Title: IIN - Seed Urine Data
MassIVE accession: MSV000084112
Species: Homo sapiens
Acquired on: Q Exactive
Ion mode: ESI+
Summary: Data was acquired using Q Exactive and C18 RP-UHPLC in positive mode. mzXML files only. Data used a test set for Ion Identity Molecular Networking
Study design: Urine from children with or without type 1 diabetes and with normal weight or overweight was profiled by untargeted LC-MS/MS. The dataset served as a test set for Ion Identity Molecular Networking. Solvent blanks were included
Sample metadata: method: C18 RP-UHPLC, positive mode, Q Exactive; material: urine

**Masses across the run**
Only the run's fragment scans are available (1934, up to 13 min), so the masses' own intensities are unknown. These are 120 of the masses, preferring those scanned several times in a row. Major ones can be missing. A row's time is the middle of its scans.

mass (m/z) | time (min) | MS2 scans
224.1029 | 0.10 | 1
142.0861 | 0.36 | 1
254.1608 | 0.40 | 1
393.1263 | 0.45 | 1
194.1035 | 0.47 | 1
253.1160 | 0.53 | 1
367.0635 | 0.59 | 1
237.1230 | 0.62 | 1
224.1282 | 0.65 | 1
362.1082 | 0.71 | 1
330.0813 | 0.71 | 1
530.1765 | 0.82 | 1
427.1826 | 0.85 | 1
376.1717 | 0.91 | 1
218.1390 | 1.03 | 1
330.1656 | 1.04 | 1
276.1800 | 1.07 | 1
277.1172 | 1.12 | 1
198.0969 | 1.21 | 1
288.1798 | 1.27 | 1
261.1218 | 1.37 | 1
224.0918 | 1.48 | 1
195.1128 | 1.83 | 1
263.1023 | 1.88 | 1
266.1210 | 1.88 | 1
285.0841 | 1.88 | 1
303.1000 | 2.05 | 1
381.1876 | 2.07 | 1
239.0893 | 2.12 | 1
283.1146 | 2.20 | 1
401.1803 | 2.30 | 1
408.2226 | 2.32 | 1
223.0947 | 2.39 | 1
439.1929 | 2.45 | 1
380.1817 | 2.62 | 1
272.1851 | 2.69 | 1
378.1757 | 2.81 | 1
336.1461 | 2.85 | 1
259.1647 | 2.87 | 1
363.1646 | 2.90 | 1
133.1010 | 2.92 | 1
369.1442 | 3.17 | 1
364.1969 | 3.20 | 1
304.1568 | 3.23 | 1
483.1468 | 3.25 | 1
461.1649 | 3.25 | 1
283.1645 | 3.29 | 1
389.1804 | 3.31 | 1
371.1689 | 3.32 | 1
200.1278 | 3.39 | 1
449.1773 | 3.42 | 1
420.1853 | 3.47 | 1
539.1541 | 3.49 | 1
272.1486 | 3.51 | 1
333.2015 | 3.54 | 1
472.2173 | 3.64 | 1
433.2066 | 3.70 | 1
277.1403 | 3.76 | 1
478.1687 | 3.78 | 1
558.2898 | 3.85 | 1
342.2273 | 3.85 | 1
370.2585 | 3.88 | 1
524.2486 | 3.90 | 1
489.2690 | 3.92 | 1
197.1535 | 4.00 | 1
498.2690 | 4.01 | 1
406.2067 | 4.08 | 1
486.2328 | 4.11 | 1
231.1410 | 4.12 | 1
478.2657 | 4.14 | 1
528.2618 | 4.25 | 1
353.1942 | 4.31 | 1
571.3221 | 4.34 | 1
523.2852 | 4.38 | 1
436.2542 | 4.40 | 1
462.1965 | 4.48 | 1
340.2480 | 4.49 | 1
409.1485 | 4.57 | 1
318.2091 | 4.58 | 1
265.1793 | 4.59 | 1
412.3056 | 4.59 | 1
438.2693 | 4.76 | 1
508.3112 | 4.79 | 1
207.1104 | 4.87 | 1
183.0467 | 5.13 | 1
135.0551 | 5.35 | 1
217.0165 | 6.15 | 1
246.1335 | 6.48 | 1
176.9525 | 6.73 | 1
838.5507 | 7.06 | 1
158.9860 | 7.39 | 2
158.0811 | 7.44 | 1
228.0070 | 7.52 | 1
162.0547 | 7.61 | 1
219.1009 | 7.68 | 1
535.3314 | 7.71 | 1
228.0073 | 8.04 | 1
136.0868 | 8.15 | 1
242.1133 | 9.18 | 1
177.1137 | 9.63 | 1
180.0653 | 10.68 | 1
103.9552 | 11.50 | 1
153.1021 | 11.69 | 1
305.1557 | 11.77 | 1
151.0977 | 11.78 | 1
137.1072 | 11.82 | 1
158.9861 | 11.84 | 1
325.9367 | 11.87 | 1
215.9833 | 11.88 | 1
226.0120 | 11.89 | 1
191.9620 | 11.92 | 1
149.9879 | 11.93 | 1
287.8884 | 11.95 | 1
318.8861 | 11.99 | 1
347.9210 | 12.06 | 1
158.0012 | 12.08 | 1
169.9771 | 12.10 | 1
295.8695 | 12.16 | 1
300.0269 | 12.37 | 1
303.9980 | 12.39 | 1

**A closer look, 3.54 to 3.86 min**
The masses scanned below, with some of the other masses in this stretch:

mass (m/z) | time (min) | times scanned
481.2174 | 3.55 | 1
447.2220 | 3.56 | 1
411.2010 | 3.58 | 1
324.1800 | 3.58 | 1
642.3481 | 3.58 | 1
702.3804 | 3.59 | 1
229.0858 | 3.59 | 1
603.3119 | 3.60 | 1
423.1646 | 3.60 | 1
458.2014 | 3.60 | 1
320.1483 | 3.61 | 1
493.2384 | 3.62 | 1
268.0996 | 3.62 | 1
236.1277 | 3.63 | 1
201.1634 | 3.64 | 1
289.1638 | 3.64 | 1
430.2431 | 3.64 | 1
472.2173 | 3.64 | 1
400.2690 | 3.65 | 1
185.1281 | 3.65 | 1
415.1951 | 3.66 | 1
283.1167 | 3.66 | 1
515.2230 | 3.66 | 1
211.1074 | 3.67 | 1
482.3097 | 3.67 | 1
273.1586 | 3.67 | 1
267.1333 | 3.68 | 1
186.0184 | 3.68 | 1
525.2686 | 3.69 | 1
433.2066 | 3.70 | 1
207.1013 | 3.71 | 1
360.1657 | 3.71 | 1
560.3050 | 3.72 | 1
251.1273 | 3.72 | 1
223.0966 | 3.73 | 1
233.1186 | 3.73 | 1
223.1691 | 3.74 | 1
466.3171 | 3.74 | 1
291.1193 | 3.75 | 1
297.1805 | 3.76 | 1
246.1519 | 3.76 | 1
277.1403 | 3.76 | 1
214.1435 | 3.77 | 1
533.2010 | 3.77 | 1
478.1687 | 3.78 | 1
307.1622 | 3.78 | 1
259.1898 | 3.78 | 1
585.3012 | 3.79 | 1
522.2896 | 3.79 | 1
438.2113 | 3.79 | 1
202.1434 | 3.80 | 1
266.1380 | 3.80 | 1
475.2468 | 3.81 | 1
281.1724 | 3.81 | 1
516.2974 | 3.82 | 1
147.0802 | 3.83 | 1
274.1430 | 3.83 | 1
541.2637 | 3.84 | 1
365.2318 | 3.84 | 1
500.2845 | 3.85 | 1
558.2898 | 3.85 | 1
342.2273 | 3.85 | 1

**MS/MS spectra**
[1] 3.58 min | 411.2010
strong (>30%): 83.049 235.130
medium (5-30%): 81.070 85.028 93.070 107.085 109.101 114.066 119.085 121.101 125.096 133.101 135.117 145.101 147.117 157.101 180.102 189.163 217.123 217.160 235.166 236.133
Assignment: Ion formula probably C21H31O8+.

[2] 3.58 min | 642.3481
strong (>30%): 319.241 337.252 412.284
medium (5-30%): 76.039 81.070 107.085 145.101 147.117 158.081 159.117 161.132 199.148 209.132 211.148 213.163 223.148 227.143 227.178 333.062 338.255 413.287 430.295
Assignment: [M+H]+ of C32H51NO12; a weak lead is CC(CCC(=O)NCC(=O)O)C1CCC2C3C(O)CC4CC(OC5OC(C(=O)O)C(O)C(O)C5O)CCC4(C)C3CC(O)C12C or something close to it. Class: Steroids and steroid derivatives.
Possible structures for C32H51NO12 [M+H]+ (probability):
  CC(CCC(=O)NCC(=O)O)C1CCC2C3C(O)CC4CC(OC5OC(C(=O)O)C(O)C(O)C5O)CCC4(C)C3CC(O)C12C (0.19)
  CC(CCC(=O)NCC(=O)O)C1CCC2C3CCC4CC(OC5OC(C(=O)O)C(O)C(O)C5O)CC(O)C4(C)C3CC(O)C12C (0.04)
  CC(CCC(=O)NCC(=O)O)C1CCC2C3C(O)CC4CC(O)CCC4(C)C3CC(OC3OC(C(=O)O)C(O)C(O)C3O)C12C (in silico) (0.03)
  not listed (0.74)
Peak formulas, by exact mass:
  430.295: C26H40NO4+
  412.284: C26H38NO3+
  337.252: C24H33O+
  319.241: C24H31+
  227.178: C17H23+
  227.143: C16H19O+
  223.148: C17H19+
  213.163: C16H21+
  211.148: C16H19+
  209.132: C16H17+
  199.148: C15H19+
  161.132: C12H17+
  159.117: C12H15+
  158.081: C7H12NO3+
  147.117: C11H15+
  145.101: C11H13+
  107.085: C8H11+
  81.070: C6H9+
  76.039: C2H6NO2+

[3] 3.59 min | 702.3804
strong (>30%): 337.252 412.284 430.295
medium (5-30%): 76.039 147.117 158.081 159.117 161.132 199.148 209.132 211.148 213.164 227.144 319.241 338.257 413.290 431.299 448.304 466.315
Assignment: Fragments with one fitting formula: 161.132 C12H17+, 159.117 C12H15+, 147.117 C11H15+, 76.039 C2H6NO2+. No formula scored well. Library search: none.

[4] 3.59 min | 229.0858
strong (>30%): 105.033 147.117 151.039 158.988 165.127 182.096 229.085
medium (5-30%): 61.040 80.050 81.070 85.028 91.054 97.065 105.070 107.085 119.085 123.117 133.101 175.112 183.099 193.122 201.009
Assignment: Likely formula C14H12O3 ([M+H]+, ion C14H13O3+).

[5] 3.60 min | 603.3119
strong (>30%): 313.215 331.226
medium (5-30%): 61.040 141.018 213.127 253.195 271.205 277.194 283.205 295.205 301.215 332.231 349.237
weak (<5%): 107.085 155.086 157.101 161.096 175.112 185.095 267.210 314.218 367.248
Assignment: Fragments with one fitting formula: 141.018 C6H5O4+. Candidate ion formulas, none certain: C28H47N2O12+ 0.30. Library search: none.

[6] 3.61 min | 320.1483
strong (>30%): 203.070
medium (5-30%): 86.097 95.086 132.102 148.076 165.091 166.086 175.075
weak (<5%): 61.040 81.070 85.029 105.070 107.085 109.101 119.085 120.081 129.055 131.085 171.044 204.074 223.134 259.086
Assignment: Ion formula probably C17H22NO5+.
Peak formulas, by exact mass:
  223.134: C13H19O3+ loss of C4H3NO2
  203.070: C12H11O3+
  175.075: C11H11O2+
  166.086: C9H12NO2+
  165.091: C10H13O2+
  148.076: C9H10NO+
  132.102: C6H14NO2+
  95.086: C7H11+
  86.097: C5H12N+
  85.029: C4H5O2+
  81.070: C6H9+

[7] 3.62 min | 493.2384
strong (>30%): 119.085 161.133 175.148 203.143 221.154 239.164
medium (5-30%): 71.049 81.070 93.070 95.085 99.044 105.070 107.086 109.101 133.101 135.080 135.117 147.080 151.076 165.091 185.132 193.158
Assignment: Candidate ion formulas, none certain: C21H37N2O11+ 0.64. Assuming C21H37N2O11+: assigned ions: 239.164 C14H23O3+, 221.154 C14H21O2+, 203.143 C14H19O+, 193.158 C13H21O+, 185.132 C14H17+, 175.148 C13H19+, 165.091 C10H13O2+, 161.133 C12H17+, 151.076 C9H11O2+, 147.080 C10H11O+, 135.117 C10H15+, 135.080 C9H11O+, 133.101 C10H13+, 119.085 C9H11+, 109.101 C8H13+, 107.086 C8H11+, 105.070 C8H9+, 99.044 C5H7O2+, 95.085 C7H11+, 93.070 C7H9+, 81.070 C6H9+, 71.049 C4H7O+. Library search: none.

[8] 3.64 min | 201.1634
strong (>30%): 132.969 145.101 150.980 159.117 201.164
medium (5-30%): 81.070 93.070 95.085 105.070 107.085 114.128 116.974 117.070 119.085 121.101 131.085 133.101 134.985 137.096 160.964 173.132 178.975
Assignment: The ion is C15H21+.
Peak formulas, by exact mass:
  201.164: C15H21+ (precursor)
  173.132: C13H17+ loss of C2H4
  159.117: C12H15+ loss of C3H6
  145.101: C11H13+ loss of C4H8
  133.101: C10H13+ loss of C5H8
  131.085: C10H11+ loss of C5H10
  121.101: C9H13+ loss of C6H8
  119.085: C9H11+ loss of C6H10
  117.070: C9H9+ loss of C6H12
  107.085: C8H11+ loss of C7H10
  105.070: C8H9+ loss of C7H12
  95.085: C7H11+
  93.070: C7H9+
  81.070: C6H9+

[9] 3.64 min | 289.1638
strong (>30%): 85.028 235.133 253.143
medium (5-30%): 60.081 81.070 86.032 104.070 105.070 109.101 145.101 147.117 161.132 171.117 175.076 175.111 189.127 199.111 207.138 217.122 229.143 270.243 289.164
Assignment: Ion formula probably C14H25O6+.
Peak formulas, by exact mass:
  289.164: C14H25O6+ (precursor)
  253.143: C14H21O4+ loss of 2 H2O
  235.133: C14H19O3+ loss of 3 H2O
  229.143: C12H21O4+ loss of C2H4O2
  217.122: C14H17O2+
  207.138: C13H19O2+
  199.111: C14H15O+
  189.127: C13H17O+
  175.111: C12H15O+
  175.076: C11H11O2+
  171.117: C13H15+
  161.132: C12H17+
  147.117: C11H15+
  145.101: C11H13+
  109.101: C8H13+
  105.070: C8H9+
  85.028: C4H5O2+
  81.070: C6H9+

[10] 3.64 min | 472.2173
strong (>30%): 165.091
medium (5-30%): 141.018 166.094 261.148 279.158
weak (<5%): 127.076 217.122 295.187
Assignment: [M+NH4]+ of C22H30O10; probably alpha-CEHC glucuronide, Cc1c(C)c2c(c(C)c1OC1OC(C(=O)O)C(O)C(O)C1O)CCC(C)(CCC(=O)O)O2 or a near isomer. Class: Organooxygen compounds.
Possible structures for C22H30O10 [M+NH4]+ (probability):
  alpha-CEHC glucuronide, Cc1c(C)c2c(c(C)c1OC1OC(C(=O)O)C(O)C(O)C1O)CCC(C)(CCC(=O)O)O2 (0.36)
  not listed (0.64)
Peak formulas, by exact mass:
  279.158: C16H23O4+
  261.148: C16H21O3+
  165.091: C10H13O2+
  141.018: C6H5O4+

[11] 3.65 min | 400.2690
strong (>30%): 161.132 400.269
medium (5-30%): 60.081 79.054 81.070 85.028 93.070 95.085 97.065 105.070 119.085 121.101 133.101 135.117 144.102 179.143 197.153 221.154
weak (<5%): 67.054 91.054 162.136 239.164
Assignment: Tentatively the lipid CAR 14:2;O2 (C21H37NO6, [M+H]+).
Peak formulas, by exact mass:
  400.269: C21H38NO6+ (precursor)
  239.164: C14H23O3+
  221.154: C14H21O2+
  197.153: C12H21O2+
  179.143: C12H19O+
  161.132: C12H17+
  144.102: C7H14NO2+
  135.117: C10H15+
  133.101: C10H13+
  121.101: C9H13+
  119.085: C9H11+
  105.070: C8H9+
  97.065: C6H9O+
  95.085: C7H11+
  93.070: C7H9+
  91.054: C7H7+
  85.028: C4H5O2+
  81.070: C6H9+
  79.054: C6H7+
  67.054: C5H7+
  60.081: C3H10N+

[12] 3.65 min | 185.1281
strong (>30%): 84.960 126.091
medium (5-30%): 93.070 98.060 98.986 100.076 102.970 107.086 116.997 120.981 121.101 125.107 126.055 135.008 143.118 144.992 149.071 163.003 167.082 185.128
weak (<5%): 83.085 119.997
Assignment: Likely formula C9H16N2O2 ([M+H]+, ion C9H17N2O2+).
Possible structures for C9H16N2O2 [M+H]+ (probability):
  N-[3-(2-oxopyrrolidin-1-yl)propyl]acetamide, CC(=O)NCCCN1CCCC1=O (0.46)
  not listed (0.54)
Peak formulas, by exact mass:
  185.128: C9H17N2O2+ (precursor)
  143.118: C7H15N2O+ loss of C2H2O
  126.091: C7H12NO+ loss of C2H5NO
  126.055: C6H8NO2+ loss of C3H9N
  125.107: C7H13N2+ loss of C2H4O2
  107.086: C8H11+ loss of CH6N2O2
  100.076: C5H10NO+ loss of C4H7NO
  98.060: C5H8NO+ loss of C4H9NO
  93.070: C7H9+ loss of C2H8N2O2
  83.085: C6H11+

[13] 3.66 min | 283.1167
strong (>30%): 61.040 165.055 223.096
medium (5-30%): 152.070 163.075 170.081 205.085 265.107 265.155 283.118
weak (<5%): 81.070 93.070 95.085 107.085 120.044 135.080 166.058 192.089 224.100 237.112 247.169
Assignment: Likely formula C14H18O6 ([M+H]+, ion C14H19O6+).
Possible structures for C14H18O6 [M+H]+ (probability):
  3-carboxy-4-methyl-5-(4-oxopentyl)-2-furanpropanoic acid, CC(=O)CCCc1oc(CCC(=O)O)c(C(=O)O)c1C (0.11)
  not listed (0.89)
Peak formulas, by exact mass:
  283.118: C14H19O6+ (precursor)
  265.107: C14H17O5+ loss of H2O
  223.096: C12H15O4+ loss of C2H4O2
  205.085: C12H13O3+ loss of C2H6O3
  165.055: C9H9O3+
  163.075: C10H11O2+
  135.080: C9H11O+

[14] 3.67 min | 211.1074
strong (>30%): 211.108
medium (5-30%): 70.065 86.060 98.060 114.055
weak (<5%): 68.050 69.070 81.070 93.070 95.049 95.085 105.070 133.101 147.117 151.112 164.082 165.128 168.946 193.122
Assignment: [M+H]+ of C10H14N2O3; a weak lead is Cyclic-Pro-hyp, O=C1C2CC(O)CN2C(=O)C2CCCN12 or something close to it. Class: Carboxylic acids and derivatives.
Peak formulas, by exact mass:
  211.108: C10H15N2O3+ (precursor)
  114.055: C5H8NO2+ loss of C5H7NO
  105.070: C8H9+
  98.060: C5H8NO+
  93.070: C7H9+
  86.060: C4H8NO+
  70.065: C4H8N+

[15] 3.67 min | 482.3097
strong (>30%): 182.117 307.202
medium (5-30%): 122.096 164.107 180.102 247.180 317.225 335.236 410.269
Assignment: Ion formula probably C26H44NO7+. A better scan would help confirm this.
Peak formulas, by exact mass:
  410.269: C26H36NO3+
  335.236: C24H31O+
  182.117: C10H16NO2+
  180.102: C10H14NO2+
  164.107: C10H14NO+
  122.096: C8H12N+

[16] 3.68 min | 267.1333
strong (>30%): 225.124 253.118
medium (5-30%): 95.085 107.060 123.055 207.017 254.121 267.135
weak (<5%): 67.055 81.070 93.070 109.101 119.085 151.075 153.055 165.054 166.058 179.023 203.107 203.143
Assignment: Losses from the precursor: C2H2O to 225.124. Fragments with one fitting formula: 123.055 C6H7N2O+, 107.060 C6H7N2+, 95.085 C7H11+. Candidate ion formulas, none certain: C13H19N2O4+ 0.29. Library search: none.

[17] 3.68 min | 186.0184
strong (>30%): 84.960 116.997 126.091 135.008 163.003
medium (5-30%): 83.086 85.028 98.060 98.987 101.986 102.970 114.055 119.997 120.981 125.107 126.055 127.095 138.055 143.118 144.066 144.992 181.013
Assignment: No formula scored well. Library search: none.

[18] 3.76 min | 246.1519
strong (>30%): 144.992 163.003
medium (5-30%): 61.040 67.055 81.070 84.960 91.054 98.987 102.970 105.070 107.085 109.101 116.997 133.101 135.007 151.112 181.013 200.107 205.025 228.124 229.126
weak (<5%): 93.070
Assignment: Ion formula probably C12H24NO2S+. Another ion of the same compound would help confirm this. Some main peaks are unassigned, so the spectrum may be mixed.

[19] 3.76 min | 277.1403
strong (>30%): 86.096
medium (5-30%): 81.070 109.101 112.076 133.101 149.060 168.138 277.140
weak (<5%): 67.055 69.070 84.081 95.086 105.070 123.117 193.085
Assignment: Candidate ion formulas, none certain: C11H21N2O6+ 0.62; C12H25N2OS2+ 0.18. Top candidate: [M+H]+ of C11H20N2O6. Assuming C11H21N2O6+: peaks explained: 168.138 C10H18NO+, 149.060 C9H9O2+, 133.101 C10H13+, 112.076 C6H10NO+, 109.101 C8H13+, 105.070 C8H9+, 86.096 C5H12N+, 81.070 C6H9+, 69.070 C5H9+, 67.055 C5H7+. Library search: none.

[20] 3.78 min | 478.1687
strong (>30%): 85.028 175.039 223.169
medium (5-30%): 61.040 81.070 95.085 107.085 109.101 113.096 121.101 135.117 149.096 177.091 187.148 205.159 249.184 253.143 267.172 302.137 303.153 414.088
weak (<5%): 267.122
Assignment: Losses from the precursor: C6H8O6 to 302.137. Fragments with one fitting formula: 149.096 C10H13O+, 135.117 C10H15+, 121.101 C9H13+, 109.101 C8H13+, 107.085 C8H11+, 95.085 C7H11+, 85.028 C4H5O2+, 81.070 C6H9+. No formula scored well. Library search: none.

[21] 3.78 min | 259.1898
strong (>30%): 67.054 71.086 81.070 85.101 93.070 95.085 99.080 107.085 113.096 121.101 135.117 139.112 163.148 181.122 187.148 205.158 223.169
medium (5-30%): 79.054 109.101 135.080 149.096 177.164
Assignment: Tentatively the lipid FA 14:1;O2 (C14H26O4, [M+H]+).
Peak formulas, by exact mass:
  223.169: C14H23O2+ loss of 2 H2O
  205.158: C14H21O+ loss of 3 H2O
  187.148: C14H19+
  181.122: C11H17O2+
  177.164: C13H21+
  163.148: C12H19+
  139.112: C9H15O+
  135.117: C10H15+
  135.080: C9H11O+
  121.101: C9H13+
  113.096: C7H13O+
  109.101: C8H13+
  107.085: C8H11+
  99.080: C6H11O+
  95.085: C7H11+
  93.070: C7H9+
  85.101: C6H13+
  81.070: C6H9+
  79.054: C6H7+
  71.086: C5H11+
  67.054: C5H7+

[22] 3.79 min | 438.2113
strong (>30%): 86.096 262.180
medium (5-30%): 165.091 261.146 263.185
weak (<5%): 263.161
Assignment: Likely formula C22H31NO8 ([M+H]+, ion C22H32NO8+).
Possible structures for C22H31NO8 [M+H]+ (probability):
  CCCN1CCCC2Cc3c(ccc(O)c3OC3OC(C(=O)O)C(O)C(O)C3O)CC21 (0.38)
  CCCN1CCCC2Cc3c(ccc(OC4OC(C(=O)O)C(O)C(O)C4O)c3O)CC21 (0.12)
  not listed (0.50)
Peak formulas, by exact mass:
  262.180: C16H24NO2+
  165.091: C10H13O2+
  86.096: C5H12N+

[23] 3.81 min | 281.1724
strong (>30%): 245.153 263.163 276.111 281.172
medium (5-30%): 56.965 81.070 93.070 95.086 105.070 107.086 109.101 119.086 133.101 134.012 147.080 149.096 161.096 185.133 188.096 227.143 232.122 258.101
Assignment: Elutes with scan 21, and together they fit one molecule, C14H26O4, as [M+H]+ there and [M+Na]+ here. That would make the ion C14H26NaO4+.
Peak formulas, by exact mass:
  281.172: C14H26NaO4+ (precursor)
  185.133: C14H17+
  161.096: C11H13O+
  149.096: C10H13O+
  147.080: C10H11O+
  133.101: C10H13+
  119.086: C9H11+
  109.101: C8H13+
  107.086: C8H11+
  105.070: C8H9+
  95.086: C7H11+
  93.070: C7H9+
  81.070: C6H9+

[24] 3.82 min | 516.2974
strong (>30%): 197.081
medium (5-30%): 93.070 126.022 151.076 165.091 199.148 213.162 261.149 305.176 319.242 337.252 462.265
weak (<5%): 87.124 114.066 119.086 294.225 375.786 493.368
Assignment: Ion formula probably C26H46NO7S+. Class: Steroids and steroid derivatives.
Possible structures for C26H45NO7S [M+H]+ (probability):
  CC(CCC(=O)NCCS(=O)(=O)O)C1CCC2C3(O)CCC4CC(O)CCC4(C)C3CC(O)C12C (0.13)
  CC(CCC(=O)NCCS(=O)(=O)O)C1CCC2C3CC(O)C4CC(O)CCC4(C)C3CC(O)C12C (0.08)
  taurohyocholic acid, CC(CCC(=O)NCCS(=O)(=O)O)C1CCC2C3C(O)C(O)C4CC(O)CCC4(C)C3CCC12C (0.06)
  not listed (0.73)
Peak formulas, by exact mass:
  337.252: C24H33O+
  319.242: C24H31+
  305.176: C18H25O4+
  294.225: C18H32NS+
  261.149: C16H21O3+
  199.148: C15H19+
  197.081: C10H13O4+
  165.091: C10H13O2+
  151.076: C9H11O2+
  126.022: C2H8NO3S+
  119.086: C9H11+
  93.070: C7H9+

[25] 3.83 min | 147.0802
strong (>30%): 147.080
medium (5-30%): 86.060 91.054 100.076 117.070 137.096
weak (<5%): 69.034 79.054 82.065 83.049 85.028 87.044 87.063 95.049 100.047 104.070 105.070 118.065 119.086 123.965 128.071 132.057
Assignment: Tentatively 4-Isopropylbenzoic acid, CC(C)c1ccc(C(=O)O)cc1 (C10H12O2, [M+H-H2O]+).

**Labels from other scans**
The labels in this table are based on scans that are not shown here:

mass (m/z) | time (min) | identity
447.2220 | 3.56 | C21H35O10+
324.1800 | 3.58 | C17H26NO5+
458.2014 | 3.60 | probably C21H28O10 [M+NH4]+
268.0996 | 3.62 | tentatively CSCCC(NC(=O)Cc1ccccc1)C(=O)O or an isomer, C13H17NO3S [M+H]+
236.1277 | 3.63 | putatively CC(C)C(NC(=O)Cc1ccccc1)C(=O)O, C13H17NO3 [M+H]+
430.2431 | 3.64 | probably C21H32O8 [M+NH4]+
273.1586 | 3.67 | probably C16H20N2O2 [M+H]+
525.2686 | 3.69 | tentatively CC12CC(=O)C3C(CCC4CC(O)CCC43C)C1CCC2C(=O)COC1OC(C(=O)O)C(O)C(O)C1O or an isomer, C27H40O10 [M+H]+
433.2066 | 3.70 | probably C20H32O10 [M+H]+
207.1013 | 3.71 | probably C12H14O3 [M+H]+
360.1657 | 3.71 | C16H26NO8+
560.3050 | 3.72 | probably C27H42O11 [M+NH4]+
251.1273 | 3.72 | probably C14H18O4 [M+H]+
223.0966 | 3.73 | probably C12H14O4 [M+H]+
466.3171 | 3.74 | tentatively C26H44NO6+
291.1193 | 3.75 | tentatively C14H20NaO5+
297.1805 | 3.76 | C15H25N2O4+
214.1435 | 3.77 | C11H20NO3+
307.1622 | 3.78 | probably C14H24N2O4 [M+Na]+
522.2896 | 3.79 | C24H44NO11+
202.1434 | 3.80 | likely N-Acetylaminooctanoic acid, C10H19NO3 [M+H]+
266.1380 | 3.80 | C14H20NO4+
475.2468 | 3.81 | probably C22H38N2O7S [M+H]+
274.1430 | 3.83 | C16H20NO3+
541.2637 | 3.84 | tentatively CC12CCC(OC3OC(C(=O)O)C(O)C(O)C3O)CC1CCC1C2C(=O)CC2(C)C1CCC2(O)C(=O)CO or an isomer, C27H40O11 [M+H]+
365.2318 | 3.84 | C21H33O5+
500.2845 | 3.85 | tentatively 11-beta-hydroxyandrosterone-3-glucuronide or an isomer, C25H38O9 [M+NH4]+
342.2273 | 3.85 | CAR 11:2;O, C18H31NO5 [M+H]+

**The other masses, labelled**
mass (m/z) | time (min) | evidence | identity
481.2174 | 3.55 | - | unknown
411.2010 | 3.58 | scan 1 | tentatively C21H31O8+
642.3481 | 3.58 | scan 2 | tentatively CC(CCC(=O)NCC(=O)O)C1CCC2C3C(O)CC4CC(OC5OC(C(=O)O)C(O)C(O)C5O)CCC4(C)C3CC(O)C12C or an isomer, C32H51NO12 [M+H]+
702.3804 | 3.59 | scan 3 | unknown
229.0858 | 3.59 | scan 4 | probably C14H12O3 [M+H]+
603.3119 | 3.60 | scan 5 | unknown
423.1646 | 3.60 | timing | probably [M+H-H2O]+ of the molecule that gives 458.2014 (C21H28O10)
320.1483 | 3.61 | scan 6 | tentatively C17H22NO5+
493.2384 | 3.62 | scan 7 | unknown
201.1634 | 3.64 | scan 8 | C15H21+
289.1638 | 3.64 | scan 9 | tentatively C14H25O6+
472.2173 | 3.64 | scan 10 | likely alpha-CEHC glucuronide or an isomer, C22H30O10 [M+NH4]+
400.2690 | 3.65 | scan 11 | tentatively CAR 14:2;O2, C21H37NO6 [M+H]+
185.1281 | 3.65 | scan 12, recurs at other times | probably C9H16N2O2 [M+H]+ (perhaps background, or a peak's tail)
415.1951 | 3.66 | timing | probably [M+H-H2O]+ of the molecule that gives 433.2066 (C20H32O10)
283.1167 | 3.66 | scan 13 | probably C14H18O6 [M+H]+
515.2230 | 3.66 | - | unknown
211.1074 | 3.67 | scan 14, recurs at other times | tentatively Cyclic-Pro-hyp or an isomer, C10H14N2O3 [M+H]+ (perhaps background, or a peak's tail)
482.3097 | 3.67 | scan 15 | tentatively C26H44NO7+
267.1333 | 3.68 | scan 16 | unknown
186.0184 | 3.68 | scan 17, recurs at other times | unknown (perhaps background, or a peak's tail)
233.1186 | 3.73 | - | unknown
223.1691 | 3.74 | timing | probably [M+H-2H2O]+ of the molecule that gives 259.1898 (tentatively FA 14:1;O2)
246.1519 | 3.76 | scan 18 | tentatively C12H24NO2S+ (the spectrum may be mixed)
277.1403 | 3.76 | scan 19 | unknown
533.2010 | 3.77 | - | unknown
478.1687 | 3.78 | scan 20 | unknown
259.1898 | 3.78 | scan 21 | tentatively FA 14:1;O2, C14H26O4 [M+H]+
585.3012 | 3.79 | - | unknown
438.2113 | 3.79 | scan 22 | probably C22H31NO8 [M+H]+
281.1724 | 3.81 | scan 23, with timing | probably [M+Na]+ of the molecule that gives 259.1898 (tentatively FA 14:1;O2)
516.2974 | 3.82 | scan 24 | tentatively C26H46NO7S+
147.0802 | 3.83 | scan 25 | tentatively 4-Isopropylbenzoic acid, C10H12O2 [M+H-H2O]+
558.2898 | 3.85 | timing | probably [M+NH4]+ of the molecule that gives 541.2637 (C27H40O11)

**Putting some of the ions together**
- At 3.60 min, 2 masses probably come from one molecule, C21H28O10: 458.2014 [M+NH4]+ and 423.1646 [M+H-H2O]+.
- At 3.70 min, 2 masses probably come from one molecule, C20H32O10: 433.2066 [M+H]+ and 415.1951 [M+H-H2O]+.
- At 3.78 min, 3 masses probably come from one molecule, tentatively FA 14:1;O2 (C14H26O4): 259.1898 [M+H]+, 281.1724 [M+Na]+ and 223.1691 [M+H-2H2O]+.
- At 3.84 min, 2 masses probably come from one molecule, tentatively CC12CCC(OC3OC(C(=O)O)C(O)C(O)C3O)CC1CCC1C2C(=O)CC2(C)C1CCC2(O)C(=O)CO or an isomer (C27H40O11): 541.2637 [M+H]+ and 558.2898 [M+NH4]+.